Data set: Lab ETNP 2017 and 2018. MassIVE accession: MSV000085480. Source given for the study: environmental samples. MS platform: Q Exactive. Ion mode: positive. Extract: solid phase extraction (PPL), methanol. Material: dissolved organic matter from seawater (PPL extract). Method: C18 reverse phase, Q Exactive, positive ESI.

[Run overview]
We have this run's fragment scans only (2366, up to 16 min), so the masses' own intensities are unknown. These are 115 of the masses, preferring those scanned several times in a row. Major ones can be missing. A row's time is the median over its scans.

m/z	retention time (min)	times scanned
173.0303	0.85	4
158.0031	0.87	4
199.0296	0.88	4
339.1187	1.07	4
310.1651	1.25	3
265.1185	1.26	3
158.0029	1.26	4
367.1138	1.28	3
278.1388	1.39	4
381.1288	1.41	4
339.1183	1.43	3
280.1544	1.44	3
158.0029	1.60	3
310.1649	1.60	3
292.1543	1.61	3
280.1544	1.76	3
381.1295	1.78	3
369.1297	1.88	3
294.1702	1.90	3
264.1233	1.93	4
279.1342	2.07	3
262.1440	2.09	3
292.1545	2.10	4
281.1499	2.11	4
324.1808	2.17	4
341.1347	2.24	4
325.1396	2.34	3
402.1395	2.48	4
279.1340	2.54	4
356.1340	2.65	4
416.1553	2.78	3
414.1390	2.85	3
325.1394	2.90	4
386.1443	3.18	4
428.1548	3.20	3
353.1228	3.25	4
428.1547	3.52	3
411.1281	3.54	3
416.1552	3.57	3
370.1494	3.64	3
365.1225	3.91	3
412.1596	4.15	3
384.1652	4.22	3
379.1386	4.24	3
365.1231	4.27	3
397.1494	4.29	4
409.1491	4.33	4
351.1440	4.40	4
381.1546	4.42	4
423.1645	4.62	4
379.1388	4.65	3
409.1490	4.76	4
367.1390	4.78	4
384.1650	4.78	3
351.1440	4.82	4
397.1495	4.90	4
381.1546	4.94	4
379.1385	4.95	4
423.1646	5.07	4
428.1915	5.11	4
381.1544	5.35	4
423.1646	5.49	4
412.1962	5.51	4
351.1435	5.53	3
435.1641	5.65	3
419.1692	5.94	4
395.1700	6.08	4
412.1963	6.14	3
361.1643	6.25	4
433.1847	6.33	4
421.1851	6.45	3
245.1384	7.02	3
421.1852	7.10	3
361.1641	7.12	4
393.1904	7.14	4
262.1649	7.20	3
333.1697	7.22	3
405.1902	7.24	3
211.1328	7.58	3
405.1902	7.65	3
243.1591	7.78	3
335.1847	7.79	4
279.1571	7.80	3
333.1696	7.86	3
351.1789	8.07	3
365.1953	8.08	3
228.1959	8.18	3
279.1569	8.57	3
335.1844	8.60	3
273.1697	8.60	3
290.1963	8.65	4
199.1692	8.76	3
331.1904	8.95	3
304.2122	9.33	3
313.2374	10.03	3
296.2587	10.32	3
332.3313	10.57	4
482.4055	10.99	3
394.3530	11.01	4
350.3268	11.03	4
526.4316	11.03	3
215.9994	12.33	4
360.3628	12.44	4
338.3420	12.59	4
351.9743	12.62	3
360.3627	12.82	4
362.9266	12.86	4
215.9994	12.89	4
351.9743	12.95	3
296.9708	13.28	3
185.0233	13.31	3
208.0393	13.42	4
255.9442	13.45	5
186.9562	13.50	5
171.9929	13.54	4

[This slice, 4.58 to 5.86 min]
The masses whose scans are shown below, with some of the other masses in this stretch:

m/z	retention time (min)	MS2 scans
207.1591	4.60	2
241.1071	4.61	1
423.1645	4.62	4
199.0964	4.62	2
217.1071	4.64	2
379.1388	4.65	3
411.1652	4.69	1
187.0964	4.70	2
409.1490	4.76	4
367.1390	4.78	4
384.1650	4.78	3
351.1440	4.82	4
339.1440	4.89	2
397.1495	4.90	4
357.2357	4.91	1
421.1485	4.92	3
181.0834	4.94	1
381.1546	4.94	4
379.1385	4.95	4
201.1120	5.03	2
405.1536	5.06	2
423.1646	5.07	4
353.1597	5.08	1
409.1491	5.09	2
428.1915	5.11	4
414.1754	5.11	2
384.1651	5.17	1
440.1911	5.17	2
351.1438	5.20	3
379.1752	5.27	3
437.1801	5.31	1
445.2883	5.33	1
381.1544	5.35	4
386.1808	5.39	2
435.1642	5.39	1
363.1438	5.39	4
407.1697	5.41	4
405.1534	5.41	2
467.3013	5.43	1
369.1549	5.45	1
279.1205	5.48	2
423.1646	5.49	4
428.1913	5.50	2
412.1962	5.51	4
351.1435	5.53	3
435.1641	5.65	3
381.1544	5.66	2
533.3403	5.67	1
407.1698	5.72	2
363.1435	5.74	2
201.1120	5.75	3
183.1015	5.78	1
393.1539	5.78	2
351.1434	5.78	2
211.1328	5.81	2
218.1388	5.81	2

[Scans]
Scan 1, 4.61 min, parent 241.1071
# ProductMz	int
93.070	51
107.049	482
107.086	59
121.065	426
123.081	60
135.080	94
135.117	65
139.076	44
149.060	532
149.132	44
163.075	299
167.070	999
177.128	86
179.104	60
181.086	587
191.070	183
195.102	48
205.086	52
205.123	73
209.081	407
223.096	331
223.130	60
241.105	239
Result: Ion C12H17O5+, likely [M+H]+ of C12H16O5; structure open. (p = 0.84).
Peak assignments:
- 93.070 = C7H9+
- 107.049 = C7H7O+
- 107.086 = C8H11+
- 121.065 = C8H9O+
- 123.081 = C8H11O+
- 135.080 = C9H11O+
- 135.117 = C10H15+
- 139.076 = C8H11O2+
- 149.060 = C9H9O2+
- 163.075 = C10H11O2+
- 167.070 = C9H11O3+
- 181.086 = C10H13O3+
- 191.070 = C11H11O3+
- 195.102 = C11H15O3+
- 205.086 = C12H13O3+
- 209.081 = C11H13O4+
- 223.096 = C12H15O4+
- 241.105 = C12H17O5+ precursor

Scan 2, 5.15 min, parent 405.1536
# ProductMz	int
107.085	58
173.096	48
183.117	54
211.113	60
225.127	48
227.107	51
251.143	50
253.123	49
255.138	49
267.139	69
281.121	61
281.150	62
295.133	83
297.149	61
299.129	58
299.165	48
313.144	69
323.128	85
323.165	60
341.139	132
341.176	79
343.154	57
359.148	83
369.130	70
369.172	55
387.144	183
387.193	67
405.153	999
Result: Ion formula probably C21H25O8+. A better scan would help confirm this. (p = 0.74).
Peak assignments:
- 107.085 = C8H11+
- 173.096 = C12H13O+
- 183.117 = C14H15+
- 225.127 = C16H17O+
- 227.107 = C15H15O2+
- 251.143 = C18H19O+
- 253.123 = C17H17O2+
- 255.138 = C17H19O2+
- 267.139 = C18H19O2+
- 295.133 = C19H19O3+
- 297.149 = C19H21O3+
- 299.129 = C18H19O4+
- 299.165 = C19H23O3+
- 313.144 = C19H21O4+
- 323.128 = C20H19O4+
- 341.139 = C20H21O5+
- 343.154 = C20H23O5+
- 387.144 = C21H23O7+
- 405.153 = C21H25O8+ precursor

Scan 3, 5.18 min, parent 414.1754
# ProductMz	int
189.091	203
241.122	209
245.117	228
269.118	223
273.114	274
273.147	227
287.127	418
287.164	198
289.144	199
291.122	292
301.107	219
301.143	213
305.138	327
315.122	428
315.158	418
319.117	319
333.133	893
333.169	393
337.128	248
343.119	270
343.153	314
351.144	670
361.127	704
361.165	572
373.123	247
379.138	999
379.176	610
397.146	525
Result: Ion C19H28NO9+, likely [M+NH4]+ of C19H24O9; structure open. (p = 0.95).
Peak assignments:
- 189.091 = C12H13O2+
- 241.122 = C16H17O2+
- 245.117 = C15H17O3+
- 269.118 = C17H17O3+
- 287.127 = C17H19O4+
- 287.164 = C18H23O3+
- 289.144 = C17H21O4+
- 291.122 = C16H19O5+
- 301.107 = C17H17O5+
- 305.138 = C17H21O5+
- 319.117 = C17H19O6+
- 333.133 = C18H21O6+
- 337.128 = C17H21O7+
- 351.144 = C18H23O7+

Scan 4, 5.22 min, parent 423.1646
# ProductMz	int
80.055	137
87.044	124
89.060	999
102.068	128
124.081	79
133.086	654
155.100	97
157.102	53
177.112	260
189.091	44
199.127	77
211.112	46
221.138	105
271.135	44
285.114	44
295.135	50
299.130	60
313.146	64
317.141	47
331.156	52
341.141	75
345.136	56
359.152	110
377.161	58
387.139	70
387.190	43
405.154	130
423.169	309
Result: Ion formula probably C21H27O9+. (p = 0.74).
Peak assignments:
- 87.044 = C4H7O2+
- 89.060 = C4H9O2+
- 133.086 = C6H13O3+
- 157.102 = C12H13+
- 177.112 = C8H17O4+
- 189.091 = C12H13O2+
- 211.112 = C15H15O+
- 221.138 = C10H21O5+
- 377.161 = C20H25O7+
- 405.154 = C21H25O8+
- 423.169 = C21H27O9+ precursor

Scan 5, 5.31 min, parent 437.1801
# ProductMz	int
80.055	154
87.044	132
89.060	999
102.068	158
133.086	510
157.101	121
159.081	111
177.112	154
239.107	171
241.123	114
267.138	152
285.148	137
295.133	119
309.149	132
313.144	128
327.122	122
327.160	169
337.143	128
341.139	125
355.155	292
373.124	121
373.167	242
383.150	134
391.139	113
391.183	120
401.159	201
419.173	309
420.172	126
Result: Ion formula probably C22H29O9+. (p = 0.64).
Peak assignments:
- 87.044 = C4H7O2+
- 89.060 = C4H9O2+
- 133.086 = C6H13O3+
- 157.101 = C12H13+
- 159.081 = C11H11O+
- 177.112 = C8H17O4+
- 239.107 = C16H15O2+
- 241.123 = C16H17O2+
- 267.138 = C18H19O2+
- 285.148 = C18H21O3+
- 295.133 = C19H19O3+
- 309.149 = C20H21O3+
- 313.144 = C19H21O4+
- 327.160 = C20H23O4+
- 337.143 = C21H21O4+
- 341.139 = C20H21O5+
- 355.155 = C21H23O5+
- 383.150 = C22H23O6+
- 391.139 = C20H23O8+
- 401.159 = C22H25O7+

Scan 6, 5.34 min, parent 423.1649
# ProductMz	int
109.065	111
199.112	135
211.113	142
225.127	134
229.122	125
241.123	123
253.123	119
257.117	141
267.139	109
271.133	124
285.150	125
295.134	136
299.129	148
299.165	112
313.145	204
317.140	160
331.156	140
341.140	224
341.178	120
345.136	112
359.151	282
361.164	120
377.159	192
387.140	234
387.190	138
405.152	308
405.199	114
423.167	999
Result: Ion C21H27O9+, likely [M+H]+ of C21H26O9; structure open.

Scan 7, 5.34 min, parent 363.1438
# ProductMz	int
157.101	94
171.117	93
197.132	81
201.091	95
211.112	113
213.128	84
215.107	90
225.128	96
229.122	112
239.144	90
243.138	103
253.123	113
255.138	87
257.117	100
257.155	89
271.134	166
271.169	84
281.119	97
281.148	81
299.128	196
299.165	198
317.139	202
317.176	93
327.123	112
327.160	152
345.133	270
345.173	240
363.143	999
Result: Ion C19H23O7+, likely [M+H]+ of C19H22O7; structure open. (p = 0.90).
Peak assignments:
- 157.101 = C12H13+
- 171.117 = C13H15+
- 197.132 = C15H17+
- 201.091 = C13H13O2+
- 211.112 = C15H15O+
- 213.128 = C15H17O+
- 215.107 = C14H15O2+
- 225.128 = C16H17O+
- 229.122 = C15H17O2+
- 239.144 = C17H19O+
- 243.138 = C16H19O2+
- 253.123 = C17H17O2+
- 255.138 = C17H19O2+
- 257.117 = C16H17O3+
- 271.134 = C17H19O3+
- 299.128 = C18H19O4+
- 317.139 = C18H21O5+
- 327.123 = C19H19O5+
- 345.133 = C19H21O6+
- 363.143 = C19H23O7+ precursor

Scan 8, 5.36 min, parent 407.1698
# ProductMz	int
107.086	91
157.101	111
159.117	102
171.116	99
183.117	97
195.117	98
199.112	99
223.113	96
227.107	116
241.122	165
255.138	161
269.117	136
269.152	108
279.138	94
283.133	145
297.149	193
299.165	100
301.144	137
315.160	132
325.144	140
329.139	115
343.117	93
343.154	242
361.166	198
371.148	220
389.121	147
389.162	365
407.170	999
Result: Ion C21H27O8+, likely [M+H]+ of C21H26O8; structure open. (p = 0.86).
Peak assignments:
- 107.086 = C8H11+
- 157.101 = C12H13+
- 159.117 = C12H15+
- 171.116 = C13H15+
- 183.117 = C14H15+
- 195.117 = C15H15+
- 199.112 = C14H15O+
- 227.107 = C15H15O2+
- 241.122 = C16H17O2+
- 255.138 = C17H19O2+
- 269.117 = C17H17O3+
- 279.138 = C19H19O2+
- 283.133 = C18H19O3+
- 297.149 = C19H21O3+
- 299.165 = C19H23O3+
- 301.144 = C18H21O4+
- 315.160 = C19H23O4+
- 325.144 = C20H21O4+
- 329.139 = C19H21O5+
- 343.154 = C20H23O5+
- 361.166 = C20H25O6+
- 371.148 = C21H23O6+
- 407.170 = C21H27O8+ precursor

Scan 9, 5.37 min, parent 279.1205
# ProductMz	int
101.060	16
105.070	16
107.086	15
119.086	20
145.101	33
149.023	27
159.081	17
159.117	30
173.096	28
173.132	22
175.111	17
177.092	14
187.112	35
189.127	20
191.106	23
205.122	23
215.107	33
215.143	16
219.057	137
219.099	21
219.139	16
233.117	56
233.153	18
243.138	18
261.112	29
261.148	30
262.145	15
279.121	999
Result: Composition C13H20NaO5+; not identified further. Another ion of the same compound would help confirm this.

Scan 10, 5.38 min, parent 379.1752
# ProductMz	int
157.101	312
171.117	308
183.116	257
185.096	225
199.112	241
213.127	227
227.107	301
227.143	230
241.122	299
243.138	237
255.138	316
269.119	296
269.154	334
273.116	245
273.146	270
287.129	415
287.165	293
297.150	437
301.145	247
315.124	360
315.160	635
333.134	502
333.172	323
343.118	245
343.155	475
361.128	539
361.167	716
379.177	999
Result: Ion C20H27O7+, likely [M+H]+ of C20H26O7; structure open. (p = 0.94).
Peak assignments:
- 157.101 = C12H13+
- 171.117 = C13H15+
- 183.116 = C14H15+
- 185.096 = C13H13O+
- 199.112 = C14H15O+
- 213.127 = C15H17O+
- 227.107 = C15H15O2+
- 227.143 = C16H19O+
- 241.122 = C16H17O2+
- 243.138 = C16H19O2+
- 255.138 = C17H19O2+
- 269.154 = C18H21O2+
- 297.150 = C19H21O3+
- 315.124 = C18H19O5+
- 333.134 = C18H21O6+
- 343.155 = C20H23O5+
- 379.177 = C20H27O7+ precursor

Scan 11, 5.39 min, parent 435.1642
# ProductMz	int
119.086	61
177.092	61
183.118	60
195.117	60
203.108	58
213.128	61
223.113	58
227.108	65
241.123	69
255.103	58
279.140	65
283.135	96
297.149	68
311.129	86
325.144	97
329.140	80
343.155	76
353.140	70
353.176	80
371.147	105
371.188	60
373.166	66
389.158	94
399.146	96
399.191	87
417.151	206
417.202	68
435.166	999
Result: Ion formula probably C22H27O9+.

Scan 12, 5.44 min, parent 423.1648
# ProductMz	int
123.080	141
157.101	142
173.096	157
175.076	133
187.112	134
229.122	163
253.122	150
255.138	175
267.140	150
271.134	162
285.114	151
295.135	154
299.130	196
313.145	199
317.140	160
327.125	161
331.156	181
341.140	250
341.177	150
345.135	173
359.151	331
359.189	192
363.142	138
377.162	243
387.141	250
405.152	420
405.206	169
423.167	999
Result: Composition C21H27O9+; not identified further. A better scan would help confirm this.

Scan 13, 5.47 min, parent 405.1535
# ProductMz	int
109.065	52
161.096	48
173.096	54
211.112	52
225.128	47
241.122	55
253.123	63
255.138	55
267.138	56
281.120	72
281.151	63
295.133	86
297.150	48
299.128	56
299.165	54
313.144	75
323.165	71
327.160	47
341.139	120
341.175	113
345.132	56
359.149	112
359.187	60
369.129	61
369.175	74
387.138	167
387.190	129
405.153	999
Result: Comes out with scan 6, and the two masses fit one molecule, C21H26O9, as [M+H]+ there and [M+H-H2O]+ here. Without that clue: Likely calcium adduct ion: CaC15H29N2O8+. (p = 0.69)

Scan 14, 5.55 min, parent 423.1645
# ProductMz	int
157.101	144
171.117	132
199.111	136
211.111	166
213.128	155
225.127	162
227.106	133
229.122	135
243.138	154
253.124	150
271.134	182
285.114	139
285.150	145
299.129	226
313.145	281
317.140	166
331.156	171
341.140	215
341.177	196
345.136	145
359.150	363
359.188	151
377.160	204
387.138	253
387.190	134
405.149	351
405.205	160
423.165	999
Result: Ion C21H27O9+, likely [M+H]+ of C21H26O9; structure open. (p = 0.73).
Peak assignments:
- 157.101 = C12H13+
- 171.117 = C13H15+
- 199.111 = C14H15O+
- 211.111 = C15H15O+
- 213.128 = C15H17O+
- 225.127 = C16H17O+
- 227.106 = C15H15O2+
- 229.122 = C15H17O2+
- 243.138 = C16H19O2+
- 271.134 = C17H19O3+
- 285.150 = C18H21O3+
- 359.150 = C20H23O6+
- 377.160 = C20H25O7+
- 423.165 = C21H27O9+ precursor

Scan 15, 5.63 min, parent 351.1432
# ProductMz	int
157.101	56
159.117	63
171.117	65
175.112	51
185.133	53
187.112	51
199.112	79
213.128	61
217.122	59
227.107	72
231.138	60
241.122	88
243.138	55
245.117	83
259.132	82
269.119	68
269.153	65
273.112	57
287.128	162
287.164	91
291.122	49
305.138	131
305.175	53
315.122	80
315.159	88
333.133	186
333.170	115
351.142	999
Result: Mass differences fit H2O to 333.133, 2 H2O to 315.122, CH2O2 to 305.138, CH2O2 + H2O to 287.128. Tentative formulas, best first: C18H23O7+ 0.88. The first would be C18H22O7 as [M+H]+. Under C18H23O7+: fragment formulas: 333.133 C18H21O6+, 315.122 C18H19O5+, 305.138 C17H21O5+, 291.122 C16H19O5+, 287.128 C17H19O4+, 273.112 C16H17O4+, 259.132 C16H19O3+, 245.117 C15H17O3+, 243.138 C16H19O2+, 241.122 C16H17O2+, 231.138 C15H19O2+, 227.107 C15H15O2+, 217.122 C14H17O2+, 213.128 C15H17O+, 199.112 C14H15O+, 187.112 C13H15O+, 185.133 C14H17+, 175.112 C12H15O+, 171.117 C13H15+, 159.117 C12H15+, 157.101 C12H13+. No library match.

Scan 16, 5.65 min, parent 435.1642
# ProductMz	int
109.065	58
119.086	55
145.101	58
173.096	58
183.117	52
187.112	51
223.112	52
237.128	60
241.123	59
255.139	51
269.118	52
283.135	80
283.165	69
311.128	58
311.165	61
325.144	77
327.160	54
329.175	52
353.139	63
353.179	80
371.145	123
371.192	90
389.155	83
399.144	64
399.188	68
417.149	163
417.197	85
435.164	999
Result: Ion formula probably C22H27O9+. A better scan would help confirm this. (p = 0.83).
Peak assignments:
- 109.065 = C7H9O+
- 119.086 = C9H11+
- 145.101 = C11H13+
- 173.096 = C12H13O+
- 183.117 = C14H15+
- 187.112 = C13H15O+
- 223.112 = C16H15O+
- 237.128 = C17H17O+
- 241.123 = C16H17O2+
- 255.139 = C17H19O2+
- 269.118 = C17H17O3+
- 311.128 = C19H19O4+
- 311.165 = C20H23O3+
- 325.144 = C20H21O4+
- 327.160 = C20H23O4+
- 329.175 = C20H25O4+
- 353.139 = C21H21O5+
- 399.144 = C22H23O7+
- 435.164 = C22H27O9+ precursor

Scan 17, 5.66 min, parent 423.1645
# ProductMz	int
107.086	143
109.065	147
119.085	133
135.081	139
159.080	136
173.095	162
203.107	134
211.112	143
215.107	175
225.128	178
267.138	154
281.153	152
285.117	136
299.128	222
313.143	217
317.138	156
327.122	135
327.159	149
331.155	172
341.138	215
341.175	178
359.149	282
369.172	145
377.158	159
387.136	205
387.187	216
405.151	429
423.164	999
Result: Ion C21H27O9+, likely [M+H]+ of C21H26O9; structure open. (p = 0.91).
Peak assignments:
- 107.086 = C8H11+
- 109.065 = C7H9O+
- 119.085 = C9H11+
- 135.081 = C9H11O+
- 159.080 = C11H11O+
- 173.095 = C12H13O+
- 203.107 = C13H15O2+
- 211.112 = C15H15O+
- 215.107 = C14H15O2+
- 225.128 = C16H17O+
- 267.138 = C18H19O2+
- 281.153 = C19H21O2+
- 299.128 = C18H19O4+
- 313.143 = C19H21O4+
- 317.138 = C18H21O5+
- 327.122 = C19H19O5+
- 327.159 = C20H23O4+
- 331.155 = C19H23O5+
- 341.138 = C20H21O5+
- 359.149 = C20H23O6+
- 423.164 = C21H27O9+ precursor

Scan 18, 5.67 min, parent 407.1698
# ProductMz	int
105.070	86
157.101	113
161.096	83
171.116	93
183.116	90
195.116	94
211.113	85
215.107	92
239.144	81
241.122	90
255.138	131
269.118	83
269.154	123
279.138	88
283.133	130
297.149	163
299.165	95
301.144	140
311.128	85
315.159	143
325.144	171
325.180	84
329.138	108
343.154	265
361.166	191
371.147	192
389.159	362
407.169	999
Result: Ion C21H27O8+, likely [M+H]+ of C21H26O8; structure open. (p = 0.84).
Peak assignments:
- 105.070 = C8H9+
- 157.101 = C12H13+
- 161.096 = C11H13O+
- 171.116 = C13H15+
- 183.116 = C14H15+
- 195.116 = C15H15+
- 215.107 = C14H15O2+
- 239.144 = C17H19O+
- 241.122 = C16H17O2+
- 255.138 = C17H19O2+
- 269.118 = C17H17O3+
- 269.154 = C18H21O2+
- 279.138 = C19H19O2+
- 283.133 = C18H19O3+
- 297.149 = C19H21O3+
- 299.165 = C19H23O3+
- 301.144 = C18H21O4+
- 311.128 = C19H19O4+
- 315.159 = C19H23O4+
- 325.144 = C20H21O4+
- 329.138 = C19H21O5+
- 343.154 = C20H23O5+
- 389.159 = C21H25O7+
- 407.169 = C21H27O8+ precursor

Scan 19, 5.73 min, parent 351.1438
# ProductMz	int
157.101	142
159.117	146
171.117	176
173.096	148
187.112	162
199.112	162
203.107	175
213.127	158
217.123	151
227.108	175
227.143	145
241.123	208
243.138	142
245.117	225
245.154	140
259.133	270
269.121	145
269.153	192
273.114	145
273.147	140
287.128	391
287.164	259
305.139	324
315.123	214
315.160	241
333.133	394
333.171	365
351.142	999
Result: Ion C18H23O7+, likely [M+H]+ of C18H22O7; structure open. (p = 0.88).
Peak assignments:
- 157.101 = C12H13+
- 159.117 = C12H15+
- 171.117 = C13H15+
- 173.096 = C12H13O+
- 187.112 = C13H15O+
- 199.112 = C14H15O+
- 203.107 = C13H15O2+
- 213.127 = C15H17O+
- 217.123 = C14H17O2+
- 227.108 = C15H15O2+
- 227.143 = C16H19O+
- 241.123 = C16H17O2+
- 243.138 = C16H19O2+
- 245.117 = C15H17O3+
- 245.154 = C16H21O2+
- 259.133 = C16H19O3+
- 287.128 = C17H19O4+
- 305.139 = C17H21O5+
- 315.123 = C18H19O5+
- 333.133 = C18H21O6+
- 351.142 = C18H23O7+ precursor

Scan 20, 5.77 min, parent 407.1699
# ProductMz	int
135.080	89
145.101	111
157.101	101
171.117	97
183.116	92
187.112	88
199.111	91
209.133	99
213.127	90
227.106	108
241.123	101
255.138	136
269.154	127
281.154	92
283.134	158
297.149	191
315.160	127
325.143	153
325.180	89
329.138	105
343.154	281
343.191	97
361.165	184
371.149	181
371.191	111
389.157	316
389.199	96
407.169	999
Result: Ion C21H27O8+, likely [M+H]+ of C21H26O8; structure open. (p = 0.85).
Peak assignments:
- 135.080 = C9H11O+
- 145.101 = C11H13+
- 157.101 = C12H13+
- 171.117 = C13H15+
- 183.116 = C14H15+
- 187.112 = C13H15O+
- 209.133 = C16H17+
- 213.127 = C15H17O+
- 227.106 = C15H15O2+
- 241.123 = C16H17O2+
- 255.138 = C17H19O2+
- 269.154 = C18H21O2+
- 281.154 = C19H21O2+
- 283.134 = C18H19O3+
- 297.149 = C19H21O3+
- 315.160 = C19H23O4+
- 325.143 = C20H21O4+
- 329.138 = C19H21O5+
- 343.154 = C20H23O5+
- 361.165 = C20H25O6+
- 371.149 = C21H23O6+
- 407.169 = C21H27O8+ precursor

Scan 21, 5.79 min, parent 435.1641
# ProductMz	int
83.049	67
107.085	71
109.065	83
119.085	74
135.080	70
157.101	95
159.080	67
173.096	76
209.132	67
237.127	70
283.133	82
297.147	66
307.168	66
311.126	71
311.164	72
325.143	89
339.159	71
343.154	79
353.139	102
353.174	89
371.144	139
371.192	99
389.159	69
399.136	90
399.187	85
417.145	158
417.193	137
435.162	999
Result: Likely metal adduct ion. (p = 0.59)

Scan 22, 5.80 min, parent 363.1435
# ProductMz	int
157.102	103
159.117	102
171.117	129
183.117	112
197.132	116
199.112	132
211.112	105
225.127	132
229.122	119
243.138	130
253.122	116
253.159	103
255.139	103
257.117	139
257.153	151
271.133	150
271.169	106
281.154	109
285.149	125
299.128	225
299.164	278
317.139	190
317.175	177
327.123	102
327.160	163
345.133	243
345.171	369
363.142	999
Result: Ion C19H23O7+, likely [M+H]+ of C19H22O7; structure open. (p = 0.91).
Peak assignments:
- 157.102 = C12H13+
- 159.117 = C12H15+
- 171.117 = C13H15+
- 183.117 = C14H15+
- 197.132 = C15H17+
- 199.112 = C14H15O+
- 211.112 = C15H15O+
- 225.127 = C16H17O+
- 229.122 = C15H17O2+
- 243.138 = C16H19O2+
- 253.122 = C17H17O2+
- 255.139 = C17H19O2+
- 257.117 = C16H17O3+
- 257.153 = C17H21O2+
- 271.133 = C17H19O3+
- 285.149 = C18H21O3+
- 299.128 = C18H19O4+
- 317.139 = C18H21O5+
- 327.123 = C19H19O5+
- 363.142 = C19H23O7+ precursor

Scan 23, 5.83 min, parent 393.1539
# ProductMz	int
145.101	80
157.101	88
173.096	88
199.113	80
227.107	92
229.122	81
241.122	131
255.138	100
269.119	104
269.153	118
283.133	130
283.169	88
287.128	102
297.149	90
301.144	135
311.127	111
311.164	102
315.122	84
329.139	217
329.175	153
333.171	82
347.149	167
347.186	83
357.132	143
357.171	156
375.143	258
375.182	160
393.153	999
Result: Ion C20H25O8+, likely [M+H]+ of C20H24O8; structure open. (p = 0.89).
Peak assignments:
- 145.101 = C11H13+
- 157.101 = C12H13+
- 173.096 = C12H13O+
- 199.113 = C14H15O+
- 227.107 = C15H15O2+
- 229.122 = C15H17O2+
- 241.122 = C16H17O2+
- 255.138 = C17H19O2+
- 283.133 = C18H19O3+
- 287.128 = C17H19O4+
- 297.149 = C19H21O3+
- 301.144 = C18H21O4+
- 311.127 = C19H19O4+
- 315.122 = C18H19O5+
- 329.139 = C19H21O5+
- 347.149 = C19H23O6+
- 393.153 = C20H25O8+ precursor

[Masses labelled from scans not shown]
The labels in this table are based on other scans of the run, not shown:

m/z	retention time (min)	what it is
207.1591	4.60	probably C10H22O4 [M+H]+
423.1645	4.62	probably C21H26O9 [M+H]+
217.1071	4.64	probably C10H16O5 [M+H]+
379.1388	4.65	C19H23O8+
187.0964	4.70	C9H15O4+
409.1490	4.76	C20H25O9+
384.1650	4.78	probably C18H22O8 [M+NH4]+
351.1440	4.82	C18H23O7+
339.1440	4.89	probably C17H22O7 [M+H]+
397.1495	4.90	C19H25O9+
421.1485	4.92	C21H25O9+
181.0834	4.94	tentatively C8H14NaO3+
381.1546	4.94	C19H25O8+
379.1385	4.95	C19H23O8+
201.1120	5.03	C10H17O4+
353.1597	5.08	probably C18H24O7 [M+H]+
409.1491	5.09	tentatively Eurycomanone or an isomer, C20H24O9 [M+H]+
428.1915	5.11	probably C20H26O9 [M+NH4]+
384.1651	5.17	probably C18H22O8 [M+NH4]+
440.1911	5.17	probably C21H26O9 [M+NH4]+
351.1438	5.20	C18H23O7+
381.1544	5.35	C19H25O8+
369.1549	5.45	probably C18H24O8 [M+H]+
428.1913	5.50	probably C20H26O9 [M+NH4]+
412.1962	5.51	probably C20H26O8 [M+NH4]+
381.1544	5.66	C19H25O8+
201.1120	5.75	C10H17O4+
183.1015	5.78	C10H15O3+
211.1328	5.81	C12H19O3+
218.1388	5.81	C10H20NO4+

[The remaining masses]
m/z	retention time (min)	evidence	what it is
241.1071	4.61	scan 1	probably C12H16O5 [M+H]+
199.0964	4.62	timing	probably [M+H-H2O]+ of the molecule that gives 217.1071 (C10H16O5)
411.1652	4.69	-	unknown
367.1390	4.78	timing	probably [M+H]+ of the molecule that gives 384.1650 (C18H22O8)
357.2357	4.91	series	likely a PEG-type polymer or detergent, in a series 44.026 Da apart in neutral mass
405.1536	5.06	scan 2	tentatively C21H25O8+
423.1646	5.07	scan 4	tentatively C21H27O9+
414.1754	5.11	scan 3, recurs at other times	probably C19H24O9 [M+NH4]+ (perhaps background, or a peak's tail)
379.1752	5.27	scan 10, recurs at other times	probably C20H26O7 [M+H]+ (perhaps background, or a peak's tail)
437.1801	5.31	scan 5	tentatively C22H29O9+
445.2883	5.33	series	likely a PEG-type polymer or detergent, in a series 44.026 Da apart in neutral mass
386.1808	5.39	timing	probably [M+NH4]+ of the molecule that gives 369.1549 (C18H24O8)
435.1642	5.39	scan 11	tentatively C22H27O9+
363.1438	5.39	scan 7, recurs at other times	probably C19H22O7 [M+H]+ (perhaps background, or a peak's tail)
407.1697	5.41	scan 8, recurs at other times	probably C21H26O8 [M+H]+ (perhaps background, or a peak's tail)
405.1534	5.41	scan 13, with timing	probably [M+H-H2O]+ of the molecule that gives 423.1646 (C21H26O9)
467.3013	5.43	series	likely a PEG-type polymer or detergent, in a series 44.026 Da apart in neutral mass
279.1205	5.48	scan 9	probably C13H20NaO5+
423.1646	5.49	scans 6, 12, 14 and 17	probably C21H26O9 [M+H]+
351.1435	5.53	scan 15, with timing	probably [M+H-H2O]+ of the molecule that gives 369.1549 (C18H24O8)
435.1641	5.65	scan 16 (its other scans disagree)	tentatively C22H27O9+
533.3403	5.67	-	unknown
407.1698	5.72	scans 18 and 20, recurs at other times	probably C21H26O8 [M+H]+ (perhaps background, or a peak's tail)
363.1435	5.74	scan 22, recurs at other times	probably C19H22O7 [M+H]+ (perhaps background, or a peak's tail)
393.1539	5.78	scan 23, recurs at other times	probably C20H24O8 [M+H]+ (perhaps background, or a peak's tail)
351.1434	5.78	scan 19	probably C18H22O7 [M+H]+

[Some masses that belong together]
- At 4.64 min, 2 masses probably come from one molecule, C10H16O5: 217.1071 [M+H]+ and 199.0964 [M+H-H2O]+.
- At 4.78 min, 2 masses probably come from one molecule, C18H22O8: 384.1650 [M+NH4]+ and 367.1390 [M+H]+.
- At 5.45 min, 3 masses probably come from one molecule, C18H24O8: 369.1549 [M+H]+, 386.1808 [M+NH4]+ and 351.1435 [M+H-H2O]+.
- At 5.49 min, 2 masses probably come from one molecule, C21H26O9: 423.1646 [M+H]+ and 405.1534 [M+H-H2O]+.